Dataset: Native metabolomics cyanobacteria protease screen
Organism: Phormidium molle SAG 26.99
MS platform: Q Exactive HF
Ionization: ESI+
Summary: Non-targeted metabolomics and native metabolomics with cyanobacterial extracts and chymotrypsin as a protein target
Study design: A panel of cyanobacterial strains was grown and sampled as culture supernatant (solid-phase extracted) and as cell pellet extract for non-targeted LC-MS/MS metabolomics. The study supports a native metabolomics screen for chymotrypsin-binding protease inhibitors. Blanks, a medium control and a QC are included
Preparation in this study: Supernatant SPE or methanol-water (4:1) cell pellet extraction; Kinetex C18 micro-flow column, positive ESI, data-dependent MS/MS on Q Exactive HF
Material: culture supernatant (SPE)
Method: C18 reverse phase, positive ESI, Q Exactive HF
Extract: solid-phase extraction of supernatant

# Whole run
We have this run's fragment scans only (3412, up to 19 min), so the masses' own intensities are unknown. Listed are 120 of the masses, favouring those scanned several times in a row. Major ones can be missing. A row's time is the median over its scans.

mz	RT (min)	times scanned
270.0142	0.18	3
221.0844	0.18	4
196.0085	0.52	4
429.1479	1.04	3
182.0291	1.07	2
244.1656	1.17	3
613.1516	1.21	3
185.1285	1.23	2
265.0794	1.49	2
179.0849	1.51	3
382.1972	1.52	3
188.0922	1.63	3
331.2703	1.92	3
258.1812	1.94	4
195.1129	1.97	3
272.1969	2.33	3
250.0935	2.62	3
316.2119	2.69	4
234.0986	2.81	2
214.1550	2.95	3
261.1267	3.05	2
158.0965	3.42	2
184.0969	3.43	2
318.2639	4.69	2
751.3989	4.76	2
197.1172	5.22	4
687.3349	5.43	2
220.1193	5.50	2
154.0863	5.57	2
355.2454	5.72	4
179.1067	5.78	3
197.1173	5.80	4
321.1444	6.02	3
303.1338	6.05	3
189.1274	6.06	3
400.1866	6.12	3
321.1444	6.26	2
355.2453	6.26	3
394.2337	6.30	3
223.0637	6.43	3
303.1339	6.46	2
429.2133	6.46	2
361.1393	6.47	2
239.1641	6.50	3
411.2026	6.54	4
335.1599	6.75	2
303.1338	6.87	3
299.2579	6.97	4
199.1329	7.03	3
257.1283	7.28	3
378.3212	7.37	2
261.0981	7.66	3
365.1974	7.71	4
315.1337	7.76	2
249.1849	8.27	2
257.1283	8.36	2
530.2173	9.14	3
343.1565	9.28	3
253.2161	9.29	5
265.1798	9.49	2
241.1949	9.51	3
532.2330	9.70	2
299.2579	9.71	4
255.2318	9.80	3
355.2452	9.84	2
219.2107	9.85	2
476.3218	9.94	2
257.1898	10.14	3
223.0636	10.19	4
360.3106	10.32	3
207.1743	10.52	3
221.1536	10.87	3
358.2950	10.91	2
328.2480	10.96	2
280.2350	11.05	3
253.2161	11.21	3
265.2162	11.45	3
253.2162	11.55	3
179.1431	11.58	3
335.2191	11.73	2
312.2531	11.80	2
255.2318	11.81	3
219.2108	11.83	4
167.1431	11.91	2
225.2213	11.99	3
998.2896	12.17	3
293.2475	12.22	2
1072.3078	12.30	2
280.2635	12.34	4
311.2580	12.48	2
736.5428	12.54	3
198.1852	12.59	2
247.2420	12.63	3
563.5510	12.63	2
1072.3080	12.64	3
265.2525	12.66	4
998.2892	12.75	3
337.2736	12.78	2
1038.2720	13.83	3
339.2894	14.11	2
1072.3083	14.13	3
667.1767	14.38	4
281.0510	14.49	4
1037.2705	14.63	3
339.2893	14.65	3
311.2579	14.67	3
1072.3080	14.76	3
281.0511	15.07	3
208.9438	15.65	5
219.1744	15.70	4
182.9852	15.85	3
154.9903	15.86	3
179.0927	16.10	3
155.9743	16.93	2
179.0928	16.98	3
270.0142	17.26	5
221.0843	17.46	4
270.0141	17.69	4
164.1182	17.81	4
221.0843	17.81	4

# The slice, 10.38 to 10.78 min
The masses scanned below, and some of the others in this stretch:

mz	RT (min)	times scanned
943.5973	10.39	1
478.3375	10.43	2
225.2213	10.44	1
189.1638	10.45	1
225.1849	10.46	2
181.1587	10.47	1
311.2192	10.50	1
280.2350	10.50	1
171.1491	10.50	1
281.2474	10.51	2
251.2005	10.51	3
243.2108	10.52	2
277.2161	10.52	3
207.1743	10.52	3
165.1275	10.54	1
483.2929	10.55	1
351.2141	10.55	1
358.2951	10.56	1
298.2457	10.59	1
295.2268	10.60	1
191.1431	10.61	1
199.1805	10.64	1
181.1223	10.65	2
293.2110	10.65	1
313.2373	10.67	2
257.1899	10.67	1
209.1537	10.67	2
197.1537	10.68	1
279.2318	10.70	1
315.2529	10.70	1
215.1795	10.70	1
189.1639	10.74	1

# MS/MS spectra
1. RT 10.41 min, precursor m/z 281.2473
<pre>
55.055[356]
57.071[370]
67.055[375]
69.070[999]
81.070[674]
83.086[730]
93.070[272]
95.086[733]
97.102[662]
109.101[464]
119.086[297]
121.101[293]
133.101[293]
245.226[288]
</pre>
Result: Composition C18H33O2+; not identified further. Estimated probability 1.00. Likely class: Fatty Acyls.

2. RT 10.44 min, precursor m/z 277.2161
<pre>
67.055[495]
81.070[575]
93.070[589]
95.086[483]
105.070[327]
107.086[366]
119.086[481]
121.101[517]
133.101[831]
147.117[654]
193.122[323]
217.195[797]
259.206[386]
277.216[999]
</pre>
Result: Composition C18H29O2+; not identified further. Estimated probability 1.00.

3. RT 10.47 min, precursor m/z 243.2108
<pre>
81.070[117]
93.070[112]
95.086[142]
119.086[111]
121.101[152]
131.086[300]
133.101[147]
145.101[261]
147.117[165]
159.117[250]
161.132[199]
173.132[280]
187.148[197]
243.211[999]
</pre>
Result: Composition C18H27+; not identified further. Estimated probability 1.00.
Structure candidates for C18H28O [M+H-H2O]+, most likely first: CCC=CCC=CCC=CC=CC(O)CC=CCC (in silico), p=0.04 | CCC=CCC=CC=CC(O)CC=CCC=CCC (in silico), p=0.03 | CCC=CCC=CCC=CCC=CC=CC(O)CC (in silico), p=0.03 | other, p=0.90

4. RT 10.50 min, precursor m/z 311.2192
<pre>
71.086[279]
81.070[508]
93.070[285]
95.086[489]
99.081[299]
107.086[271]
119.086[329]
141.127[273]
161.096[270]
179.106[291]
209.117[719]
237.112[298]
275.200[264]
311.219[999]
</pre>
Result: Fragments with one fitting formula: 99.081 C6H11O+, 95.086 C7H11+, 93.070 C7H9+, 81.070 C6H9+, 71.086 C5H11+. No formula scored well. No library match.

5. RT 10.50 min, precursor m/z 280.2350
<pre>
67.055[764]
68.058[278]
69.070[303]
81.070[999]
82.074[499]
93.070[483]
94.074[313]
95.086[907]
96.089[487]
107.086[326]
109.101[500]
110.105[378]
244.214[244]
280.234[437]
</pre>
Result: Losses from the precursor: 2 H2O to 244.214. Composition C18H31O2+; not identified further. Estimated probability 0.98. Likely class: Fatty Acyls. What was isolated is the M+1 isotope of that ion.

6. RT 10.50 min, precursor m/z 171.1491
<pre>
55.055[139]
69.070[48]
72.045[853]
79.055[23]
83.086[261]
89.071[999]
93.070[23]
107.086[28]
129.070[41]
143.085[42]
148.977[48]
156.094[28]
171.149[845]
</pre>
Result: Fragment formulas: 89.071 C3H9N2O+, 83.086 C6H11+, 72.045 C3H6NO+. C9H19N2O+; most likely C9H18N2O as [M+H]+. No structure assigned. Estimated probability 0.91.
Structure candidates for C9H18N2O [M+H]+, most likely first: 3-Cyclohexyl-1,1-dimethylurea, CN(C)C(=O)NC1CCCCC1, p=0.38 | other, p=0.62

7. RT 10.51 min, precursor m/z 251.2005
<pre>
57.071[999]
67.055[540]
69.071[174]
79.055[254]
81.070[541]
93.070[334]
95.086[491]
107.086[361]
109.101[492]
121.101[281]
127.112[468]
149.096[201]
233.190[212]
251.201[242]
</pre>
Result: Composition C16H27O2+; not identified further. Estimated probability 1.00.

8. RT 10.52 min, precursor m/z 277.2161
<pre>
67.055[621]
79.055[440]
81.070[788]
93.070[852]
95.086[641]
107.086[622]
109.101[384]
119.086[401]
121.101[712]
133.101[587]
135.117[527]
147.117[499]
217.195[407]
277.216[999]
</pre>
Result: Peaks explained: 121.101 C9H13+, 95.086 C7H11+, 93.070 C7H9+, 81.070 C6H9+. Composition C18H29O2+; not identified further. Estimated probability 1.00.

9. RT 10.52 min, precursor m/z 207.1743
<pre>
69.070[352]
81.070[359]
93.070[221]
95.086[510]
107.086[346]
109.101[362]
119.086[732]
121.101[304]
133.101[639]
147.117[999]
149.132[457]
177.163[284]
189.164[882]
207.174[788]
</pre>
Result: Composition C14H23O+; not identified further. Estimated probability 1.00.

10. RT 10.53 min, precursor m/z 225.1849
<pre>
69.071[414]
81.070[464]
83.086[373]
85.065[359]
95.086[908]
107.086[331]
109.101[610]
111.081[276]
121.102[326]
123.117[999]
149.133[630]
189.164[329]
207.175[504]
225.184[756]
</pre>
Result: Fragment formulas: 149.133 C11H17+, 123.117 C9H15+, 109.101 C8H13+, 95.086 C7H11+. Composition C14H25O2+; not identified further. Estimated probability 1.00.

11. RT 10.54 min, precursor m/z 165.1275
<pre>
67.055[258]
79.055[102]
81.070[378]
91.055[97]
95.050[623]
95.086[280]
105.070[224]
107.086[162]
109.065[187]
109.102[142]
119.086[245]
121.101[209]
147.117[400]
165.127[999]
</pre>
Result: Composition C11H17O+; not identified further. Estimated probability 1.00.

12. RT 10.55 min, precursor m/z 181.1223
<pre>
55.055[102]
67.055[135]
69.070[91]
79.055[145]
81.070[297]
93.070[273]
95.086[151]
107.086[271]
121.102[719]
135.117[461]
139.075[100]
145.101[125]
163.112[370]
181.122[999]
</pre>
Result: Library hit: Dihydroactinidiolide; C11H16O2; [M+H]+; CC1(C)CCCC2(C)OC(=O)C=C12. Compound class: Organoheterocyclic compounds / Benzofurans.

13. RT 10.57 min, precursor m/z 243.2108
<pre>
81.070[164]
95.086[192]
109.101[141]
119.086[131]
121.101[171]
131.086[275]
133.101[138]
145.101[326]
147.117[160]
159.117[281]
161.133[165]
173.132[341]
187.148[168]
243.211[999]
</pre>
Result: Composition C18H27+; not identified further. Estimated probability 1.00.
Structure candidates for C18H28O [M+H-H2O]+, most likely first: CCC=CCC=CCC=CC=CC(O)CC=CCC (in silico), p=0.04 | CCC=CCC=CC=CC(O)CC=CCC=CCC (in silico), p=0.03 | CCC=CCC=CCC=CCC=CC=CC(O)CC (in silico), p=0.03 | other, p=0.90

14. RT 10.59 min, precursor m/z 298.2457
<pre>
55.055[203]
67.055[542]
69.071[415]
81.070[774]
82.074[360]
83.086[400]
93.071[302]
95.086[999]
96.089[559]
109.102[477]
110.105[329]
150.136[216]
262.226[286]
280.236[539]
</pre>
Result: Losses from the precursor: H2O to 280.236, 2 H2O to 262.226. Fragments with one fitting formula: 95.086 C7H11+, 83.086 C6H11+, 81.070 C6H9+, 69.071 C5H9+, 67.055 C5H7+. No formula scored well. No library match.

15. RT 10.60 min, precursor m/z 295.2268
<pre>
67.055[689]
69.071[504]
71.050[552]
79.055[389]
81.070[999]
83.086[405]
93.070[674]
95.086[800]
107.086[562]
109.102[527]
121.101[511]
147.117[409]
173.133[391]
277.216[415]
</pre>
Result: Composition C18H31O3+; not identified further. Estimated probability 1.00.

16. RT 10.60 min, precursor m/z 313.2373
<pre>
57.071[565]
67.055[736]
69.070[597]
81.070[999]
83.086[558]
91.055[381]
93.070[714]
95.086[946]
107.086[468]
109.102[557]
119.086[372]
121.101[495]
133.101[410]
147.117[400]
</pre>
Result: Fragment formulas: 95.086 C7H11+, 81.070 C6H9+. Composition C18H33O4+; not identified further. Estimated probability 1.00.

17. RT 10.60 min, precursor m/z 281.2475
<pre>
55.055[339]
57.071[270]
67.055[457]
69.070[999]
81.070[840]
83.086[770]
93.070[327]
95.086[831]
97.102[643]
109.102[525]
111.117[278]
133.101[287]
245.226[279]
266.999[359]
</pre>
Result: Peaks explained: 95.086 C7H11+, 83.086 C6H11+, 81.070 C6H9+, 69.070 C5H9+. Composition C18H33O2+; not identified further. Estimated probability 1.00. Likely class: Fatty Acyls.

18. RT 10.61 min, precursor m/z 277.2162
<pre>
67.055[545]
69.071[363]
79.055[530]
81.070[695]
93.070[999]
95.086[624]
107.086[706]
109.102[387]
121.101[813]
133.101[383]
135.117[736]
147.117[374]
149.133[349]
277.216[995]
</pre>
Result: Composition C18H29O2+; not identified further. Estimated probability 1.00.

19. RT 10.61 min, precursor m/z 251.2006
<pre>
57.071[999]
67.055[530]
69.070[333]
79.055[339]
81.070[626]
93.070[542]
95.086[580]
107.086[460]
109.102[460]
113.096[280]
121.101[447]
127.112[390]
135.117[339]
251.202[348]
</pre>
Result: Composition C16H27O2+; not identified further. Estimated probability 1.00.

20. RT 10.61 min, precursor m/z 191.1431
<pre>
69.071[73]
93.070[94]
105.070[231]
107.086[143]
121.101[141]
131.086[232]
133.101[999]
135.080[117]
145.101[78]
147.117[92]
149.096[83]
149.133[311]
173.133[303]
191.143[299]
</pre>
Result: Assigned ions: 173.133 C13H17+, 149.133 C11H17+, 133.101 C10H13+, 131.086 C10H11+, 107.086 C8H11+, 105.070 C8H9+. Composition C13H19O+; not identified further. Estimated probability 1.00.

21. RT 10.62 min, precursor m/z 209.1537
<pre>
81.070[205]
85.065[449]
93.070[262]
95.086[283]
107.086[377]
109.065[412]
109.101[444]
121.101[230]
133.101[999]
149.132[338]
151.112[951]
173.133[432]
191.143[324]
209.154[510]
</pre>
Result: Composition C13H21O2+; not identified further. Estimated probability 1.00.

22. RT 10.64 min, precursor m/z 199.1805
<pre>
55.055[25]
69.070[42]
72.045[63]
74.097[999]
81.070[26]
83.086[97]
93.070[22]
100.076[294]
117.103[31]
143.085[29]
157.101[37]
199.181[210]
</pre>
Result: Peaks explained: 100.076 C5H10NO+, 83.086 C6H11+, 74.097 C4H12N+, 72.045 C3H6NO+, 69.070 C5H9+. C11H23N2O+; most likely C11H22N2O as [M+H]+. No structure assigned. Estimated probability 0.95. Likely class: Organic carbonic acids and derivatives.
Structure candidates for C11H22N2O [M+H]+, most likely first: 3-cyclohexyl-1,1-diethylurea, CCN(CC)C(=O)NC1CCCCC1, p=0.20 | other, p=0.80

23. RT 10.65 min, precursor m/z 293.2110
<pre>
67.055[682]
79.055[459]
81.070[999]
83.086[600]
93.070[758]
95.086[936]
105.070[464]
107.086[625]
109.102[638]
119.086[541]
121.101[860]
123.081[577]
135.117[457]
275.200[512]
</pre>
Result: Peaks explained: 121.101 C9H13+, 109.102 C8H13+, 95.086 C7H11+, 93.070 C7H9+, 81.070 C6H9+, 67.055 C5H7+. Composition C18H29O3+; not identified further. Estimated probability 1.00. Likely class: Fatty Acyls.

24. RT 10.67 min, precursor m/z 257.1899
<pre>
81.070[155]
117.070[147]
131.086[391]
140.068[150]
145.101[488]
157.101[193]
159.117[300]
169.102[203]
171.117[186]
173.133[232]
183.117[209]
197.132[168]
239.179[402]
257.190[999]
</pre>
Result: Composition C18H25O+; not identified further. Estimated probability 1.00.

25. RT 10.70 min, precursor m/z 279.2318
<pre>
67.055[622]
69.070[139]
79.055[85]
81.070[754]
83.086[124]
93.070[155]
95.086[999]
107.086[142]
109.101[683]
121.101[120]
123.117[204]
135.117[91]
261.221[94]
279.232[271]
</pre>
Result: Assigned product ions: 109.101 C8H13+, 95.086 C7H11+, 81.070 C6H9+, 67.055 C5H7+. Composition C18H31O2+; not identified further. Estimated probability 1.00. Likely class: Fatty Acyls.

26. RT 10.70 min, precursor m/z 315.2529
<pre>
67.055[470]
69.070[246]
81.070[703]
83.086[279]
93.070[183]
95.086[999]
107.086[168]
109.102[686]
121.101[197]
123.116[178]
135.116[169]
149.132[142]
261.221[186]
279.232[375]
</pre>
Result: Peaks explained: 109.102 C8H13+, 95.086 C7H11+, 81.070 C6H9+. C18H35O4+; most likely C18H34O4 as [M+H]+. No structure assigned. Estimated probability 0.78.
Structure candidates for C18H34O4 [M+H]+, most likely first: 18-hydroxy-(9,10)-epoxy-octadecanoate, O=C(O)CCCCCCCC1OC1CCCCCCCCO, p=0.10 | other, p=0.90

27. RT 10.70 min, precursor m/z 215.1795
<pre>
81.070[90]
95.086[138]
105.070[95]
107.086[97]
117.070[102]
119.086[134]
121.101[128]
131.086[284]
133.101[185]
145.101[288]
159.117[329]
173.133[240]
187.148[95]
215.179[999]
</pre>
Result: Composition C16H23+; not identified further. Estimated probability 1.00.

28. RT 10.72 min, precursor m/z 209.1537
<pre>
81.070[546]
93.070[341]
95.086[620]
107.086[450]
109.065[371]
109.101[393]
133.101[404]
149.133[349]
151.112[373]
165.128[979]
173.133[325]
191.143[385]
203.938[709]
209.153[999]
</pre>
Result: Composition C13H21O2+; not identified further. Estimated probability 1.00.

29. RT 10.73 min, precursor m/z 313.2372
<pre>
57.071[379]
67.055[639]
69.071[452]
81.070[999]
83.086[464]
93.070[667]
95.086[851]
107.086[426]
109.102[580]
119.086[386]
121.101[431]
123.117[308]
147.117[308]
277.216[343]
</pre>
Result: Fragments: 95.086 C7H11+, 93.070 C7H9+, 81.070 C6H9+. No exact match. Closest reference: FA 18:1;O2 ([M+H]+ 315.2530), shifted by -2.0157 (-H2). Likely C18H32O4, observed as [M+H]+. Suggests two fewer hydrogens (one more ring or double bond). Treat the relationship as a lead only.

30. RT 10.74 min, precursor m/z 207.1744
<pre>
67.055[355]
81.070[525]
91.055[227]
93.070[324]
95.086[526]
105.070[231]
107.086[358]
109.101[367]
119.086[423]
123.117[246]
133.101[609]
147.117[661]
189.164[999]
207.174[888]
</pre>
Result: Composition C14H23O+; not identified further. Estimated probability 1.00.

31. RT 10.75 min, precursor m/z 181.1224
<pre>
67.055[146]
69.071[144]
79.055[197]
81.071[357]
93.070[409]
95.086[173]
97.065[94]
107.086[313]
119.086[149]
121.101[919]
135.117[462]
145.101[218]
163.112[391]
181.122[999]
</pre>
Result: Fragment formulas: 135.117 C10H15+, 121.101 C9H13+, 93.070 C7H9+. Level 2: Dihydroactinidiolide | C11H16O2 | [M+H]+ | CC1(C)CCCC2(C)OC(=O)C=C12. (Organoheterocyclic compounds > Benzofurans)

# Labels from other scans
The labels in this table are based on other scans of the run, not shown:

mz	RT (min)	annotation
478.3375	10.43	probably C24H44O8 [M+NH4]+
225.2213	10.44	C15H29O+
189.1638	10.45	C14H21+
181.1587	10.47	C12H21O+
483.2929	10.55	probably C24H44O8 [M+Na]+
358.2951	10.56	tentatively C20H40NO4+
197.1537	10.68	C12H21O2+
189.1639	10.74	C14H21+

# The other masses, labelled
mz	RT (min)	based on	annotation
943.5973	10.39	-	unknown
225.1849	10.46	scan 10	C14H25O2+
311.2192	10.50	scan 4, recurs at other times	unknown (perhaps background, or a peak's tail)
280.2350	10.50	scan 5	perhaps an isotope peak of C18H31O2+
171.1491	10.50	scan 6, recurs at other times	probably C9H18N2O [M+H]+ (perhaps background, or a peak's tail)
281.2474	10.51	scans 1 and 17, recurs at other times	C18H33O2+ (perhaps background, or a peak's tail)
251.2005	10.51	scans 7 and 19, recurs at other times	C16H27O2+ (perhaps background, or a peak's tail)
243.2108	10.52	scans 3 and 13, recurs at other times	C18H27+ (perhaps background, or a peak's tail)
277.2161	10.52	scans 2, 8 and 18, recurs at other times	C18H29O2+ (perhaps background, or a peak's tail)
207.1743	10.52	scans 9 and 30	C14H23O+
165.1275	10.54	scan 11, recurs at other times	C11H17O+ (perhaps background, or a peak's tail)
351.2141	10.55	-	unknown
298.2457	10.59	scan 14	unknown
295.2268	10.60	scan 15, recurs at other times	C18H31O3+ (perhaps background, or a peak's tail)
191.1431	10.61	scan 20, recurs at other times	C13H19O+ (perhaps background, or a peak's tail)
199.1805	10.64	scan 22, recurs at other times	probably C11H22N2O [M+H]+ (perhaps background, or a peak's tail)
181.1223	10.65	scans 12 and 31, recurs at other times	putatively Dihydroactinidiolide, C11H16O2 [M+H]+ (perhaps background, or a peak's tail)
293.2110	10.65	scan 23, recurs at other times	C18H29O3+ (perhaps background, or a peak's tail)
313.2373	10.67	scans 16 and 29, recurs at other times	probably C18H32O4 [M+H]+ (perhaps background, or a peak's tail)
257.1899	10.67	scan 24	C18H25O+
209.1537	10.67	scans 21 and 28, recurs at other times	C13H21O2+ (perhaps background, or a peak's tail)
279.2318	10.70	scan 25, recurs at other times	C18H31O2+ (perhaps background, or a peak's tail)
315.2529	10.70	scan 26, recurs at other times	probably C18H34O4 [M+H]+ (perhaps background, or a peak's tail)
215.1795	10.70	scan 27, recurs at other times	C16H23+ (perhaps background, or a peak's tail)